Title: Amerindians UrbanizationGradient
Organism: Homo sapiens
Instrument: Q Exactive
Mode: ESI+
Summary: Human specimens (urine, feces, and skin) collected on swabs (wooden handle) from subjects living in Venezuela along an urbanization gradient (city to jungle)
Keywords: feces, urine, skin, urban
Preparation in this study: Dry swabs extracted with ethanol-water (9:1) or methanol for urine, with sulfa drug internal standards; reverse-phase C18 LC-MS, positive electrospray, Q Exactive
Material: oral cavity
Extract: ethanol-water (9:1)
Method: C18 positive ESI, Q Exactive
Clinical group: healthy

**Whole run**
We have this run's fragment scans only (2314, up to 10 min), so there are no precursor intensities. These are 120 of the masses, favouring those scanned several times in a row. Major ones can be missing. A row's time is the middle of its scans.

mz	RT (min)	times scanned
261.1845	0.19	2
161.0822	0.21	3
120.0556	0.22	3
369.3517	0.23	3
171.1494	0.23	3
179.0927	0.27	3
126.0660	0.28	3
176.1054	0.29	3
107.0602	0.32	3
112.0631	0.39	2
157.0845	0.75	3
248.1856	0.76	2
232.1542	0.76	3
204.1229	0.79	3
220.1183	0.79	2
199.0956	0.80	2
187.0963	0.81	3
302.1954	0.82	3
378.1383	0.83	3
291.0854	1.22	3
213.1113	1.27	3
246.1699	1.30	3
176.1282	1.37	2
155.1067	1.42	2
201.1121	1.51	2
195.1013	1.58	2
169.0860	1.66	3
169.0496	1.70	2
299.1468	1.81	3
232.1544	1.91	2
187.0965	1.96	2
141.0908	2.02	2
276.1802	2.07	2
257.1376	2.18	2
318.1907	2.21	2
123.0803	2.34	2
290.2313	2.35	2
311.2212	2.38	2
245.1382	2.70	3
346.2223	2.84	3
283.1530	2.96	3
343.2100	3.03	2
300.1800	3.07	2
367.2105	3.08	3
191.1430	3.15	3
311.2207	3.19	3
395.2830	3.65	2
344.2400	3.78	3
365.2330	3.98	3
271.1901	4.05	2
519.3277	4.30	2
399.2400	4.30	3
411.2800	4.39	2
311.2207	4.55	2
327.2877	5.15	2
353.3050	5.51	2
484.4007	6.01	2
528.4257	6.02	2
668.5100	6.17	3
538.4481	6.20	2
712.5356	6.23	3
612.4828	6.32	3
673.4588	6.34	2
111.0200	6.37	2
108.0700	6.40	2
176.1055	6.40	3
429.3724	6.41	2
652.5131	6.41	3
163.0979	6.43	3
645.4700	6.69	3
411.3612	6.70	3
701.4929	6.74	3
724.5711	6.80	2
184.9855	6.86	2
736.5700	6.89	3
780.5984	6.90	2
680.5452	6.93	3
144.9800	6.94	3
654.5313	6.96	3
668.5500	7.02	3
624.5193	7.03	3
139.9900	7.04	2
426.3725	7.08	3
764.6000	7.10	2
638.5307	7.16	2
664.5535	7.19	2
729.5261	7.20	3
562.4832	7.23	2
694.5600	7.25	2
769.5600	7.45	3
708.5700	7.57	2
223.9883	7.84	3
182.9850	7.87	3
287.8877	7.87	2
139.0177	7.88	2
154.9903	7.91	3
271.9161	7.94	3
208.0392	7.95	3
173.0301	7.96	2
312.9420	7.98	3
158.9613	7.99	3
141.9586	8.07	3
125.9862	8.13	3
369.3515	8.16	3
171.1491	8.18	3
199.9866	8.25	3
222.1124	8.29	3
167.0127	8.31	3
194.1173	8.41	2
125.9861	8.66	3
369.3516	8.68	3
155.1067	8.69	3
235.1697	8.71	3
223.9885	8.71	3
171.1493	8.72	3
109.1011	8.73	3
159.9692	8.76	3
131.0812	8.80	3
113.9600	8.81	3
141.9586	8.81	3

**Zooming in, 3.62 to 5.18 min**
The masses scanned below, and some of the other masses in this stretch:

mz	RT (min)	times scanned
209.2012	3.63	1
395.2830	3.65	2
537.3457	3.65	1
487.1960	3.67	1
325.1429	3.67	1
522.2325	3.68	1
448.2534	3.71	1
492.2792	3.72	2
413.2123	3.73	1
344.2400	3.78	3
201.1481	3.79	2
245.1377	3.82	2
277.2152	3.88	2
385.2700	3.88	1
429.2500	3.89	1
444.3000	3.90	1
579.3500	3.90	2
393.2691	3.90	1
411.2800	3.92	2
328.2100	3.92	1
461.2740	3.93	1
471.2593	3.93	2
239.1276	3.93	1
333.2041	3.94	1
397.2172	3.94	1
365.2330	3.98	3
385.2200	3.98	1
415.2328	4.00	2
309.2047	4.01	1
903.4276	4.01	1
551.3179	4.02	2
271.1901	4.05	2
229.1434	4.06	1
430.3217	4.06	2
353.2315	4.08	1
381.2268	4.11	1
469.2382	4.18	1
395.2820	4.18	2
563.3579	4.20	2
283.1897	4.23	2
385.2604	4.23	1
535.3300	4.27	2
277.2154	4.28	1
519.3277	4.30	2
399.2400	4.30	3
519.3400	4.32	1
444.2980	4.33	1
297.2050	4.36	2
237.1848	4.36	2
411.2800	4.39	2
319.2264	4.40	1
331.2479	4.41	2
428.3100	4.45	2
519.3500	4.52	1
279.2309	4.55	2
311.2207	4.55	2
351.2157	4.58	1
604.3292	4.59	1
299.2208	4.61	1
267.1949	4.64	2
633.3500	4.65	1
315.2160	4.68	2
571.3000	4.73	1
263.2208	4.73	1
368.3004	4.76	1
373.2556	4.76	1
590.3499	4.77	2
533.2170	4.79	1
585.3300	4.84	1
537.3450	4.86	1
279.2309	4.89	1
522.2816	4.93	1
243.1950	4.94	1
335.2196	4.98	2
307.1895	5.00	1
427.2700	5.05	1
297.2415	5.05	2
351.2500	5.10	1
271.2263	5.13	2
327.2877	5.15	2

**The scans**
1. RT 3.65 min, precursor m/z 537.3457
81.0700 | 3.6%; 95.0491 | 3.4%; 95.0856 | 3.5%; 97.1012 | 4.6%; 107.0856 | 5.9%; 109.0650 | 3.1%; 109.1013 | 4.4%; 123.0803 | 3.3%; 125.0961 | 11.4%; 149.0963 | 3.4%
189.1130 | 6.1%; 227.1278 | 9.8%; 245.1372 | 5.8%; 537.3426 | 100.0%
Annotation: The ion is C30H49O8+. Estimated probability 0.93.
Annotated peaks: 537.3426 = C30H49O8+ precursor; 245.1372 = C12H21O5+; 227.1278 = C12H19O4+; 189.1130 = C9H17O4+; 109.1013 = C8H13+; 109.0650 = C7H9O+; 107.0856 = C8H11+; 97.1012 = C7H13+; 95.0856 = C7H11+; 95.0491 = C6H7O+; 81.0700 = C6H9+

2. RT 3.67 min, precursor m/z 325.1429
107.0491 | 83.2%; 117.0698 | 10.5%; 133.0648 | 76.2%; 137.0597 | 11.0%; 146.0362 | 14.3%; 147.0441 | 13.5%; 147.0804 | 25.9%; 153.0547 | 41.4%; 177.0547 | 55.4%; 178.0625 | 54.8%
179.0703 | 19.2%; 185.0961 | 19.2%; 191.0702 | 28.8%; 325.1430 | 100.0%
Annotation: The ion is C20H21O4+. Estimated probability 0.99.
Annotated peaks: 325.1430 = C20H21O4+ precursor; 191.0702 = C11H11O3+ (C9H10O lost); 185.0961 = C13H13O+ (C7H8O3 lost); 179.0703 = C10H11O3+ (C10H10O lost); 178.0625 = C10H10O3+•; 177.0547 = C10H9O3+ (C10H12O lost); 153.0547 = C8H9O3+ (C12H12O lost); 147.0804 = C10H11O+ (C10H10O3 lost); 147.0441 = C9H7O2+ (C11H14O2 lost); 146.0362 = C9H6O2+•; 137.0597 = C8H9O2+ (C12H12O2 lost); 133.0648 = C9H9O+ (C11H12O3 lost); 117.0698 = C9H9+; 107.0491 = C7H7O+

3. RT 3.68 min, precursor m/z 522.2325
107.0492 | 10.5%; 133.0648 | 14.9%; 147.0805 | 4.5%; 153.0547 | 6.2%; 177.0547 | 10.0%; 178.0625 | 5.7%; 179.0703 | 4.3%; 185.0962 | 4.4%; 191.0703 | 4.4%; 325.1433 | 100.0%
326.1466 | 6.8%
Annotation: C26H36NO10+; most likely C26H32O10 as [M+NH4]+. No structure assigned. Estimated probability 0.90.
Ranked candidates for C26H32O10 [M+NH4]+: Myricatomentoside I, COc1c2ccc(c1OC1OC(CO)C(O)C(O)C1O)CCCCC(=O)CCc1ccc(O)c(c1)O2, p=15%; COc1cc2ccc1Oc1cc(ccc1O)CCC(OC1OC(CO)C(O)C(O)C1O)CC(=O)CC2, p=6%; not listed, p=79%
Annotated peaks: 325.1433 = C20H21O4+ (C6H15NO6 lost); 191.0703 = C11H11O3+; 185.0962 = C13H13O+; 179.0703 = C10H11O3+; 177.0547 = C10H9O3+; 153.0547 = C8H9O3+; 147.0805 = C10H11O+; 133.0648 = C9H9O+; 107.0492 = C7H7O+

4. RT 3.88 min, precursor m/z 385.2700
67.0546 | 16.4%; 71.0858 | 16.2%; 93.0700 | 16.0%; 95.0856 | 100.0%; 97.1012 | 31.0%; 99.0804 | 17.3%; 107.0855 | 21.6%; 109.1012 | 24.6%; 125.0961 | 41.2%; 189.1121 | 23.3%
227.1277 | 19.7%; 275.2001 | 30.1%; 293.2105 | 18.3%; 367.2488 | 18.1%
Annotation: Candidate ion formulas, none certain: C23H38NaO3+ 0.17. Fragments with one fitting formula: 109.1012 C8H13+, 107.0855 C8H11+, 97.1012 C7H13+, 95.0856 C7H11+, 93.0700 C7H9+, 71.0858 C5H11+, 67.0546 C5H7+.

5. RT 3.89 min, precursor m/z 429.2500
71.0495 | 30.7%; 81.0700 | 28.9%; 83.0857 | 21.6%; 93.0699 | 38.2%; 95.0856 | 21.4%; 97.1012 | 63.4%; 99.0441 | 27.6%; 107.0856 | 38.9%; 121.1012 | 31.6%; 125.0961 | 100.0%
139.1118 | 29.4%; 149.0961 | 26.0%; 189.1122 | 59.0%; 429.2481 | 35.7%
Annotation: C22H37O8+; most likely C22H36O8 as [M+H]+. No structure assigned. Estimated probability 0.79.
Annotated peaks: 429.2481 = C22H37O8+ precursor; 189.1122 = C9H17O4+; 139.1118 = C9H15O+; 107.0856 = C8H11+; 99.0441 = C5H7O2+; 97.1012 = C7H13+; 95.0856 = C7H11+; 93.0699 = C7H9+; 83.0857 = C6H11+; 81.0700 = C6H9+; 71.0495 = C4H7O+

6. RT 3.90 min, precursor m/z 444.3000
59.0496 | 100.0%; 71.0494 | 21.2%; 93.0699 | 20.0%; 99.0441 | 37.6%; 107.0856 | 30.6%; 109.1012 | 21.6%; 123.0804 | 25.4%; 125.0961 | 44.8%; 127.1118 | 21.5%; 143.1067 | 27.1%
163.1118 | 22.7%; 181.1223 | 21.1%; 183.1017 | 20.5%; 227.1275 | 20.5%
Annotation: Fragments with one fitting formula: 109.1012 C8H13+, 107.0856 C8H11+, 93.0699 C7H9+, 71.0494 C4H7O+, 59.0496 C3H7O+.

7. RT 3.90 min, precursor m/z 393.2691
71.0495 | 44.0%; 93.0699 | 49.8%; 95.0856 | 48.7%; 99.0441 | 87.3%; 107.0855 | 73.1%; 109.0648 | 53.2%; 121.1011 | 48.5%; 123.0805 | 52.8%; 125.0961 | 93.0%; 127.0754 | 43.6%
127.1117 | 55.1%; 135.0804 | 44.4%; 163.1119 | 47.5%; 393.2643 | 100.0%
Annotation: Candidate ion formulas, none certain: C17H37N4O6+ 0.45. Fragments with one fitting formula: 163.1119 C11H15O+, 107.0855 C8H11+, 95.0856 C7H11+, 93.0699 C7H9+, 71.0495 C4H7O+.

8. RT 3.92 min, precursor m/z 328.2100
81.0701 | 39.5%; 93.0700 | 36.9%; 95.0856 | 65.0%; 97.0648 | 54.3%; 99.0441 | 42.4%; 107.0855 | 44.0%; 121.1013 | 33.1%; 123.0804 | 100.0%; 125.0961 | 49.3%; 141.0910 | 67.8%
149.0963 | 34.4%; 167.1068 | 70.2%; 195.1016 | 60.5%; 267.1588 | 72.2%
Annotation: Ion formula probably C17H30NO5+. This ion alone may not settle the call. Estimated probability 0.57.
Annotated peaks: 267.1588 = C15H23O4+ (C2H7NO lost); 195.1016 = C11H15O3+ (C6H15NO2 lost); 167.1068 = C10H15O2+ (C7H15NO3 lost); 141.0910 = C8H13O2+ (C9H17NO3 lost); 107.0855 = C8H11+; 99.0441 = C5H7O2+; 97.0648 = C6H9O+; 95.0856 = C7H11+; 93.0700 = C7H9+; 81.0701 = C6H9+

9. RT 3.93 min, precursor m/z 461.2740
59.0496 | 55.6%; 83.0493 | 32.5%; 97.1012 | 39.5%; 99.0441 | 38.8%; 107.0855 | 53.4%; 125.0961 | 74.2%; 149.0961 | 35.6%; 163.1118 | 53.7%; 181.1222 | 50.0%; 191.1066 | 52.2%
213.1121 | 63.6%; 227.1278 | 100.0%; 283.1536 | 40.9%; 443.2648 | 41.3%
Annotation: Ion formula probably C23H41O9+. This ion alone may not settle the call. Estimated probability 0.79.
Annotated peaks: 443.2648 = C23H39O8+ (H2O lost); 283.1536 = C15H23O5+ (C8H18O4 lost); 227.1278 = C12H19O4+; 213.1121 = C11H17O4+; 191.1066 = C12H15O2+; 181.1222 = C11H17O2+; 163.1118 = C11H15O+; 107.0855 = C8H11+; 99.0441 = C5H7O2+; 97.1012 = C7H13+; 83.0493 = C5H7O+; 59.0496 = C3H7O+

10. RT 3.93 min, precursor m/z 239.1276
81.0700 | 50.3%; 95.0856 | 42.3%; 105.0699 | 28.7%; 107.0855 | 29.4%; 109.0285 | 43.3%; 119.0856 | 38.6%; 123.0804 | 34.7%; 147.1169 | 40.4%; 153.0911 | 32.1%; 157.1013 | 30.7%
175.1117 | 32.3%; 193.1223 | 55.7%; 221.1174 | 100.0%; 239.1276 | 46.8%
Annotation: C13H19O4+; most likely C13H18O4 as [M+H]+. No structure assigned. This scan alone may not settle the call. Estimated probability 0.78.
Ranked candidates for C13H18O4 [M+H]+: 8-(5-formylfuran-2-yl)octanoic acid, O=Cc1ccc(CCCCCCCC(=O)O)o1, p=17%; not listed, p=83%
Annotated peaks: 239.1276 = C13H19O4+ precursor; 221.1174 = C13H17O3+ (H2O lost); 193.1223 = C12H17O2+ (CH2O2 lost); 175.1117 = C12H15O+ (CH2O2 + H2O lost); 157.1013 = C12H13+; 147.1169 = C11H15+ (C2H4O4 lost); 119.0856 = C9H11+ (C4H8O4 lost); 109.0285 = C6H5O2+ (C7H14O2 lost); 107.0855 = C8H11+ (C5H8O4 lost); 105.0699 = C8H9+ (C5H10O4 lost); 95.0856 = C7H11+ (C6H8O4 lost); 81.0700 = C6H9+ (C7H10O4 lost)

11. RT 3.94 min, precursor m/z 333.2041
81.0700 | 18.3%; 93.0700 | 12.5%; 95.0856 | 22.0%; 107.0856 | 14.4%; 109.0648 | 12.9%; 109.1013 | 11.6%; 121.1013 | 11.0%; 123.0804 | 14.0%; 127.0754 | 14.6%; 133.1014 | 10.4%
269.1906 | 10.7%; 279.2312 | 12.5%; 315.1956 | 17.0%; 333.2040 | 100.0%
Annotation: The ion is C20H29O4+. This scan alone may not settle the call. Estimated probability 0.96.
Annotated peaks: 333.2040 = C20H29O4+ precursor; 315.1956 = C20H27O3+ (H2O lost); 269.1906 = C19H25O+ (CH2O2 + H2O lost); 127.0754 = C7H11O2+; 109.1013 = C8H13+; 109.0648 = C7H9O+; 107.0856 = C8H11+; 95.0856 = C7H11+; 93.0700 = C7H9+; 81.0700 = C6H9+

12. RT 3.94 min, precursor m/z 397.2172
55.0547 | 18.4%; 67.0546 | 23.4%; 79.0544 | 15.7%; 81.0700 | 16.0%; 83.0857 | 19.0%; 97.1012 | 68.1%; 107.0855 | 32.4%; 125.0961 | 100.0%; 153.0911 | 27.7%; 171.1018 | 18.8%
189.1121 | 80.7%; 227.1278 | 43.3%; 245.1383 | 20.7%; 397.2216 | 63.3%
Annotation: Ion formula probably C19H34NaO7+. This ion alone may not settle the call. Estimated probability 0.64.
Annotated peaks: 397.2216 = C19H34NaO7+ precursor; 245.1383 = C12H21O5+ (C7H13NaO2 lost); 227.1278 = C12H19O4+ (C7H15NaO3 lost); 189.1121 = C9H17O4+; 171.1018 = C9H15O3+; 107.0855 = C8H11+; 97.1012 = C7H13+; 83.0857 = C6H11+; 81.0700 = C6H9+; 79.0544 = C6H7+; 67.0546 = C5H7+; 55.0547 = C4H7+

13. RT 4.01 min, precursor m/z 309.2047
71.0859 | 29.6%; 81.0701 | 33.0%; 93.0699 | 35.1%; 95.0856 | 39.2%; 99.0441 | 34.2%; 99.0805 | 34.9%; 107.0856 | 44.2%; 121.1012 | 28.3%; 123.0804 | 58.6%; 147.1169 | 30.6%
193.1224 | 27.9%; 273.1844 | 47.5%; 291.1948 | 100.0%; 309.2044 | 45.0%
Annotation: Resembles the [M+H-H2O]+ spectrum of FA 18:3;O2 (m/z 293.2111); the precursor differs by +O. (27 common, 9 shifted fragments) That gives C18H29O4+. Treat the relationship as a lead only.
Annotated peaks: 309.2044 = C18H29O4+ precursor; 291.1948 = C18H27O3+ (H2O lost); 193.1224 = C12H17O2+ (C6H12O2 lost); 147.1169 = C11H15+ (C7H14O4 lost); 107.0856 = C8H11+; 99.0805 = C6H11O+; 99.0441 = C5H7O2+; 95.0856 = C7H11+; 93.0699 = C7H9+; 81.0701 = C6H9+; 71.0859 = C5H11+

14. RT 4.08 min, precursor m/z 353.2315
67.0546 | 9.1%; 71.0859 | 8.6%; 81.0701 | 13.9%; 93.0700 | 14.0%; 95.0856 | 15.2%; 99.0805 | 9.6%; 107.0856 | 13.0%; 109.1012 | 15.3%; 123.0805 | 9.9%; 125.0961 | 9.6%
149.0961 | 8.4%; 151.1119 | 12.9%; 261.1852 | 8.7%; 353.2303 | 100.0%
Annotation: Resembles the [M+H]+ spectrum of FA 18:3;O (m/z 295.2268); the precursor differs by +C2H2O2. 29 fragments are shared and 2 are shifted. Formula C20H32O5, [M+H]+. The formula is firmer than the structure.
Annotated peaks: 353.2303 = C20H33O5+ precursor; 109.1012 = C8H13+; 107.0856 = C8H11+; 99.0805 = C6H11O+; 95.0856 = C7H11+; 93.0700 = C7H9+; 81.0701 = C6H9+; 71.0859 = C5H11+; 67.0546 = C5H7+

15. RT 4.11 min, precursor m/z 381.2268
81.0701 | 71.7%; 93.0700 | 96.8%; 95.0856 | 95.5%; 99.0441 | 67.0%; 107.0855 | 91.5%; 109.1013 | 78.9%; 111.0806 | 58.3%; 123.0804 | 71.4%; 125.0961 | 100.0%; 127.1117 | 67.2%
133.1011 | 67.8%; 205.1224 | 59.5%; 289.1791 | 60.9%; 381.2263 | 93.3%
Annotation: Ion formula probably C21H33O6+. Estimated probability 0.64.
Annotated peaks: 381.2263 = C21H33O6+ precursor; 289.1791 = C18H25O3+ (C3H8O3 lost); 205.1224 = C13H17O2+ (C8H16O4 lost); 127.1117 = C8H15O+; 111.0806 = C7H11O+; 109.1013 = C8H13+; 107.0855 = C8H11+; 99.0441 = C5H7O2+; 95.0856 = C7H11+; 93.0700 = C7H9+; 81.0701 = C6H9+

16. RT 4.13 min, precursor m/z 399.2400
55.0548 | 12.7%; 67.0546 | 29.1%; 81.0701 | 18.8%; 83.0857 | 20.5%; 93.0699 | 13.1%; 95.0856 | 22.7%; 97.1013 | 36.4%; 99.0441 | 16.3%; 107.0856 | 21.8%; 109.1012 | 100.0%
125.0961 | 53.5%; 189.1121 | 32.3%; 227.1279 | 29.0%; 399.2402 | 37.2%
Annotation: The ion is C21H35O7+. Estimated probability 0.94.
Annotated peaks: 399.2402 = C21H35O7+ precursor; 227.1279 = C12H19O4+ (C9H16O3 lost); 189.1121 = C9H17O4+; 109.1012 = C8H13+; 107.0856 = C8H11+; 99.0441 = C5H7O2+; 97.1013 = C7H13+; 95.0856 = C7H11+; 93.0699 = C7H9+; 83.0857 = C6H11+; 81.0701 = C6H9+; 67.0546 = C5H7+; 55.0548 = C4H7+

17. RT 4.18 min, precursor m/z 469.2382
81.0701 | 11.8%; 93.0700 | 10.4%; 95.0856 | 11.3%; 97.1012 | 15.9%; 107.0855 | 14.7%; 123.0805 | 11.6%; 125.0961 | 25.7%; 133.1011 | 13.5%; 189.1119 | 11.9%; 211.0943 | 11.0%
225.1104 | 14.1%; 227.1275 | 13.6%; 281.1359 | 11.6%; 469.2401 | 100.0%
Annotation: C22H38NaO9+; most likely C22H38O9 as [M+Na]+. No structure assigned. Estimated probability 0.91.
Annotated peaks: 469.2401 = C22H38NaO9+ precursor; 281.1359 = C13H22NaO5+ (C9H16O4 lost); 227.1275 = C12H19O4+; 225.1104 = C10H18NaO4+; 211.0943 = C9H16NaO4+; 189.1119 = C9H17O4+; 107.0855 = C8H11+; 97.1012 = C7H13+; 95.0856 = C7H11+; 93.0700 = C7H9+; 81.0701 = C6H9+

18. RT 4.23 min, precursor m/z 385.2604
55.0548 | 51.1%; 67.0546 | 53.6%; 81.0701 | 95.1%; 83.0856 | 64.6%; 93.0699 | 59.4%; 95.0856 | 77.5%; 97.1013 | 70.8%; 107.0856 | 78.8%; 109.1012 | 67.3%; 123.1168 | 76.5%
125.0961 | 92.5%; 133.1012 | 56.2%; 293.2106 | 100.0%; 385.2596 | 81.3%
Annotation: Ion formula probably C21H37O6+. Estimated probability 0.81.
Annotated peaks: 385.2596 = C21H37O6+ precursor; 293.2106 = C18H29O3+ (C3H8O3 lost); 123.1168 = C9H15+; 109.1012 = C8H13+; 107.0856 = C8H11+; 97.1013 = C7H13+; 95.0856 = C7H11+; 93.0699 = C7H9+; 83.0856 = C6H11+; 81.0701 = C6H9+; 67.0546 = C5H7+; 55.0548 = C4H7+

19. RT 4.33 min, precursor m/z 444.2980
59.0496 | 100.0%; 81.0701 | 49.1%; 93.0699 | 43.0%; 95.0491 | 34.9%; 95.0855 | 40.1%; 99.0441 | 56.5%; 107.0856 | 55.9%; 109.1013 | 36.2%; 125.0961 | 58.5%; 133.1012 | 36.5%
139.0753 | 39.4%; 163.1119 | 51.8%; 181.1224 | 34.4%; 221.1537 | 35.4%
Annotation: C23H42NO7+; most likely C23H38O7 as [M+NH4]+. No structure assigned. Estimated probability 0.94.
Annotated peaks: 221.1537 = C14H21O2+; 181.1224 = C11H17O2+; 163.1119 = C11H15O+; 139.0753 = C8H11O2+; 109.1013 = C8H13+; 107.0856 = C8H11+; 99.0441 = C5H7O2+; 95.0855 = C7H11+; 95.0491 = C6H7O+; 93.0699 = C7H9+; 81.0701 = C6H9+; 59.0496 = C3H7O+

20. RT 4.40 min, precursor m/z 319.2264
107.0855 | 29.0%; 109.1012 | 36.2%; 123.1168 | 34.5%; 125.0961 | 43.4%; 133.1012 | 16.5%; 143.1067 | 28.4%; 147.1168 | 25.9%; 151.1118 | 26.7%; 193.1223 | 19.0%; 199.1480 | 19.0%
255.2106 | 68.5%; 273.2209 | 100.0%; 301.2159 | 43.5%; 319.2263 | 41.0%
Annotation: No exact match. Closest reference: 7-hydroxy-1,4a-dimethyl-9-oxo-7-propan-2-yl-2,3,4,4b,5,6,10,10a-octahydrophenanthrene-1-carboxylic acid, CC(C)C1(O)C=C2C(=O)CC3C(C)(C(=O)O)CCCC3(C)C2CC1 ([M+H-H2O]+ 317.2111), shifted by +2.0157 (+H2). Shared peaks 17, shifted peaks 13. Ion formula C20H31O3+. Treat the relationship as a lead only.
Annotated peaks: 319.2263 = C20H31O3+ precursor; 301.2159 = C20H29O2+ (H2O lost); 273.2209 = C19H29O+ (CH2O2 lost); 255.2106 = C19H27+ (CH2O2 + H2O lost); 199.1480 = C15H19+ (C5H12O3 lost); 147.1168 = C11H15+ (C9H16O3 lost); 123.1168 = C9H15+ (C11H16O3 lost); 109.1012 = C8H13+; 107.0855 = C8H11+

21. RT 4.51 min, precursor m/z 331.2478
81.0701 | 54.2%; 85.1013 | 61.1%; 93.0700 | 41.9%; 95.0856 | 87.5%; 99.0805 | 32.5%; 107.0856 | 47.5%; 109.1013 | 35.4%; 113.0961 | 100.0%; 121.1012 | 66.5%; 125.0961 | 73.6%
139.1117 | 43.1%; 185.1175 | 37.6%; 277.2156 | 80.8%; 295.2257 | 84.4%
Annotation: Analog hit: FA 18:1;O2 | [M+H]+ | delta +15.9949 | +O. (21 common, 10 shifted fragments) So [M+H]+ of C18H34O5. The link is tentative.
Annotated peaks: 295.2257 = C18H31O3+ (2 H2O lost); 277.2156 = C18H29O2+ (3 H2O lost); 139.1117 = C9H15O+ (C9H20O4 lost); 113.0961 = C7H13O+; 109.1013 = C8H13+; 107.0856 = C8H11+; 99.0805 = C6H11O+; 95.0856 = C7H11+; 93.0700 = C7H9+; 85.1013 = C6H13+; 81.0701 = C6H9+

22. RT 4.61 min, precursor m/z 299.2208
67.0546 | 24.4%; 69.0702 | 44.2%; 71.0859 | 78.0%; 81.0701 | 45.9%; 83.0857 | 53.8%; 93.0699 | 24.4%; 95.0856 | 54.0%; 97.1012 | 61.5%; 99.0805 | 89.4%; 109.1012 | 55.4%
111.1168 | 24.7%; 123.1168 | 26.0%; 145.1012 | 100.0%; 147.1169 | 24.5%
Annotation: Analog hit: FA 18:1;O2 | [M+H-H2O]+ | delta +1.9793 | +O -CH2. (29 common, 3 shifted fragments) Ion formula C17H31O4+. The link is tentative.
Annotated peaks: 147.1169 = C11H15+; 145.1012 = C11H13+; 123.1168 = C9H15+ (C8H16O4 lost); 111.1168 = C8H15+ (C9H16O4 lost); 109.1012 = C8H13+ (C9H18O4 lost); 99.0805 = C6H11O+; 97.1012 = C7H13+; 95.0856 = C7H11+; 93.0699 = C7H9+; 83.0857 = C6H11+; 81.0701 = C6H9+; 71.0859 = C5H11+; 69.0702 = C5H9+; 67.0546 = C5H7+

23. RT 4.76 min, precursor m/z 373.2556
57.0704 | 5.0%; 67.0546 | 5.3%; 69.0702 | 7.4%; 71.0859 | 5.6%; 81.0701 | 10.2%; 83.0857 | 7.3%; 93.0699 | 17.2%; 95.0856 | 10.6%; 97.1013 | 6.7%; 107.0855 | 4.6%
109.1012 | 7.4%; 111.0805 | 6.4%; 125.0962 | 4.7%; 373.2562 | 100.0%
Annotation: C18H38NaO6+; most likely C18H38O6 as [M+Na]+. No structure assigned. Estimated probability 0.92. Class: Organooxygen compounds. This ion alone may not settle the call.
Annotated peaks: 373.2562 = C18H38NaO6+ precursor; 111.0805 = C7H11O+; 109.1012 = C8H13+; 107.0855 = C8H11+; 97.1013 = C7H13+; 95.0856 = C7H11+; 93.0699 = C7H9+; 83.0857 = C6H11+; 81.0701 = C6H9+; 71.0859 = C5H11+; 69.0702 = C5H9+; 67.0546 = C5H7+; 57.0704 = C4H9+

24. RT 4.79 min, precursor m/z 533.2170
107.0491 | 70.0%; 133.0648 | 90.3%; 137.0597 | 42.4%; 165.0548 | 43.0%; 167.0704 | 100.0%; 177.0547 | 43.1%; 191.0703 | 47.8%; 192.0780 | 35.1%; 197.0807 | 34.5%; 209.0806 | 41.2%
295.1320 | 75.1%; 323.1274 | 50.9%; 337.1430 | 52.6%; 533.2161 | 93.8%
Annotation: Candidate ion formulas, none certain: C31H33O8+ 0.58. Under C31H33O8+: assigned ions: 337.1430 C21H21O4+, 323.1274 C20H19O4+, 295.1320 C19H19O3+, 209.0806 C11H13O4+, 197.0807 C10H13O4+, 191.0703 C11H11O3+, 177.0547 C10H9O3+, 167.0704 C9H11O3+, 165.0548 C9H9O3+, 137.0597 C8H9O2+, 133.0648 C9H9O+, 107.0491 C7H7O+.

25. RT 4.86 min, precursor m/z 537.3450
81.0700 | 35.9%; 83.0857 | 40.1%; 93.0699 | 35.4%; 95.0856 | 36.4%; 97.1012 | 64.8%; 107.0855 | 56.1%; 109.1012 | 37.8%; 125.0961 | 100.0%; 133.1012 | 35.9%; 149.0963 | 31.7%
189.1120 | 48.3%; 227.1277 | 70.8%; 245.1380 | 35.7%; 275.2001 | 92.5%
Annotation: The ion is C30H49O8+. Estimated probability 0.93.
Annotated peaks: 275.2001 = C18H27O2+; 245.1380 = C12H21O5+; 227.1277 = C12H19O4+; 189.1120 = C9H17O4+; 109.1012 = C8H13+; 107.0855 = C8H11+; 97.1012 = C7H13+; 95.0856 = C7H11+; 93.0699 = C7H9+; 83.0857 = C6H11+; 81.0700 = C6H9+

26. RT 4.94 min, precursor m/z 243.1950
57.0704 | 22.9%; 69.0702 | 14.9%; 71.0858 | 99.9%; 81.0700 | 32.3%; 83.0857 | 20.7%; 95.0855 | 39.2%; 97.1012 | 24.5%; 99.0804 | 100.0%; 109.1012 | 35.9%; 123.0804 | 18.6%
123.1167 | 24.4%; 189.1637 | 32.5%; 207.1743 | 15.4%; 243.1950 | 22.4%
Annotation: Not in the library, but it fragments like FA 18:2;O offset by -54.0470 = -C4H6. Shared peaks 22, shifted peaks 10. Formula C14H26O3, [M+H]+. Treat the relationship as a lead only.
Annotated peaks: 243.1950 = C14H27O3+ precursor; 207.1743 = C14H23O+ (2 H2O lost); 189.1637 = C14H21+ (3 H2O lost); 123.1167 = C9H15+ (C5H12O3 lost); 109.1012 = C8H13+ (C6H14O3 lost); 99.0804 = C6H11O+ (C8H16O2 lost); 97.1012 = C7H13+ (C7H14O3 lost); 95.0855 = C7H11+ (C7H16O3 lost); 83.0857 = C6H11+ (C8H16O3 lost); 81.0700 = C6H9+ (C8H18O3 lost); 71.0858 = C5H11+ (C9H16O3 lost); 69.0702 = C5H9+ (C9H18O3 lost); 57.0704 = C4H9+ (C10H18O3 lost)

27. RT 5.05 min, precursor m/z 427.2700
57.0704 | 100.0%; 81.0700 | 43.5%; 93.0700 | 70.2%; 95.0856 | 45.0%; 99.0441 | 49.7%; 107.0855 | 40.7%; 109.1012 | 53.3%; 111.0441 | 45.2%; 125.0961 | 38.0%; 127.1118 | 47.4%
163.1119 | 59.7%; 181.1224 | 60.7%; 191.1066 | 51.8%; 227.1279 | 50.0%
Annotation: Formula only (level 4): ion C23H39O7+; adduct uncertain.
Annotated peaks: 227.1279 = C12H19O4+; 191.1066 = C12H15O2+; 181.1224 = C11H17O2+; 163.1119 = C11H15O+; 127.1118 = C8H15O+; 111.0441 = C6H7O2+; 109.1012 = C8H13+; 107.0855 = C8H11+; 99.0441 = C5H7O2+; 95.0856 = C7H11+; 93.0700 = C7H9+; 81.0700 = C6H9+; 57.0704 = C4H9+

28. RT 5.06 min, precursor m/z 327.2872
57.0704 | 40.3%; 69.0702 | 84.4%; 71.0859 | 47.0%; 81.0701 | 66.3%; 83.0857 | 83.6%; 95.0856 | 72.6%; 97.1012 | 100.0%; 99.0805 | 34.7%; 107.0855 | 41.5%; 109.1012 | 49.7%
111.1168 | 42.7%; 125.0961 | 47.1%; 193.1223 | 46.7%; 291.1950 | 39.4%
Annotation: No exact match. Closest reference: FA 18:2;O ([M+H]+ 297.2424), shifted by +30.0470 (+C2H6). (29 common, 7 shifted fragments) Formula C20H38O3, [M+H]+. The formula is firmer than the structure.
Annotated peaks: 111.1168 = C8H15+; 109.1012 = C8H13+; 107.0855 = C8H11+; 99.0805 = C6H11O+; 97.1012 = C7H13+; 95.0856 = C7H11+; 83.0857 = C6H11+; 81.0701 = C6H9+; 71.0859 = C5H11+; 69.0702 = C5H9+; 57.0704 = C4H9+

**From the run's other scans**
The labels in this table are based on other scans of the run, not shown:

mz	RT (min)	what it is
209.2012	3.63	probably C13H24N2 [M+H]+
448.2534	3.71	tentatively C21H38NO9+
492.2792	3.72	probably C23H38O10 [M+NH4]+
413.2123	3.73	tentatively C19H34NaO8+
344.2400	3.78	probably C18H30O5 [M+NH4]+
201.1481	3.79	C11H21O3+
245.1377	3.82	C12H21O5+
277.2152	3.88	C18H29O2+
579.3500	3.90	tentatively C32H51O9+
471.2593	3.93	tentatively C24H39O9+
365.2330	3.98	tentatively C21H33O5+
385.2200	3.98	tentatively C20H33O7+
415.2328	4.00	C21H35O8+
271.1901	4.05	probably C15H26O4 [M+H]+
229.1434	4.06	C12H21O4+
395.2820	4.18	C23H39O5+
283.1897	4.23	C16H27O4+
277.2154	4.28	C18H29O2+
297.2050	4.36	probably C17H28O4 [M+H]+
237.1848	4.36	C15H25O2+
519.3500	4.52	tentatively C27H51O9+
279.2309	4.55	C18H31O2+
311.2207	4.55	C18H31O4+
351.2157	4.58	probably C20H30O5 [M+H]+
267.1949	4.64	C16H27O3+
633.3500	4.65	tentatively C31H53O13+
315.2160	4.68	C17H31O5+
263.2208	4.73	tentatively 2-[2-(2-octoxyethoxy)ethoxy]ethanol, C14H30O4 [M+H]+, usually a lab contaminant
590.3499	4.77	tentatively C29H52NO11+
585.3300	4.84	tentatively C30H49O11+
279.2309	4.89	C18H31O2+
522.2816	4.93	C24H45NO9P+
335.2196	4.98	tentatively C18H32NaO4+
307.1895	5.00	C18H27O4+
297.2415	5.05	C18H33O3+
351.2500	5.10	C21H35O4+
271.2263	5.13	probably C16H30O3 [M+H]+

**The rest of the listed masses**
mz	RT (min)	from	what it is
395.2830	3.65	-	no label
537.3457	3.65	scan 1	C30H49O8+
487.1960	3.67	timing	probably [M+H-H2O]+ of the molecule that gives 522.2325 (C26H32O10)
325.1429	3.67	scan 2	C20H21O4+
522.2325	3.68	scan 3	probably C26H32O10 [M+NH4]+
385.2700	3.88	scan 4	no label
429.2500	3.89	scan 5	probably C22H36O8 [M+H]+
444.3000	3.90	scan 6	no label
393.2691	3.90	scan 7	no label
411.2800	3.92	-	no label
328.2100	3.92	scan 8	tentatively C17H30NO5+
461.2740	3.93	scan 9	tentatively C23H41O9+
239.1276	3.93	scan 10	probably C13H18O4 [M+H]+
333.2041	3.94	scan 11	probably C20H29O4+
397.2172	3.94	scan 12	tentatively C19H34NaO7+
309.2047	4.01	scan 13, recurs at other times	C18H29O4+ (perhaps background, or a peak's tail)
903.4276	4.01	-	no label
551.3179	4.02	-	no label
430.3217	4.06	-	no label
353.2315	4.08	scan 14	probably C20H32O5 [M+H]+
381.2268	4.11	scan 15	tentatively C21H33O6+
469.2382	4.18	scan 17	probably C22H38O9 [M+Na]+
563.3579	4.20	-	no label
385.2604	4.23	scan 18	tentatively C21H37O6+
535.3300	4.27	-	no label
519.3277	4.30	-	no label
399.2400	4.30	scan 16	C21H35O7+
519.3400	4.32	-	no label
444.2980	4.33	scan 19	probably C23H38O7 [M+NH4]+
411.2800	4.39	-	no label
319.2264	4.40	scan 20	C20H31O3+
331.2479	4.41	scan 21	probably C18H34O5 [M+H]+
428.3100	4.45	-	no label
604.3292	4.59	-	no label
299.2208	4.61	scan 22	C17H31O4+
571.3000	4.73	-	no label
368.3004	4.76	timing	probably [M+NH4]+ of the molecule that gives 373.2556 (C18H38O6)
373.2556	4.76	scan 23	probably C18H38O6 [M+Na]+
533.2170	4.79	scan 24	no label
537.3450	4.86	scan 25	C30H49O8+
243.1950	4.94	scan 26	probably C14H26O3 [M+H]+
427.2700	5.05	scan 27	C23H39O7+
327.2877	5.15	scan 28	probably C20H38O3 [M+H]+

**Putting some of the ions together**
- At 3.68 min, 2 masses probably come from one molecule, C26H32O10: 522.2325 [M+NH4]+ and 487.1960 [M+H-H2O]+.
- At 4.76 min, 2 masses probably come from one molecule, C18H38O6: 373.2556 [M+Na]+ and 368.3004 [M+NH4]+.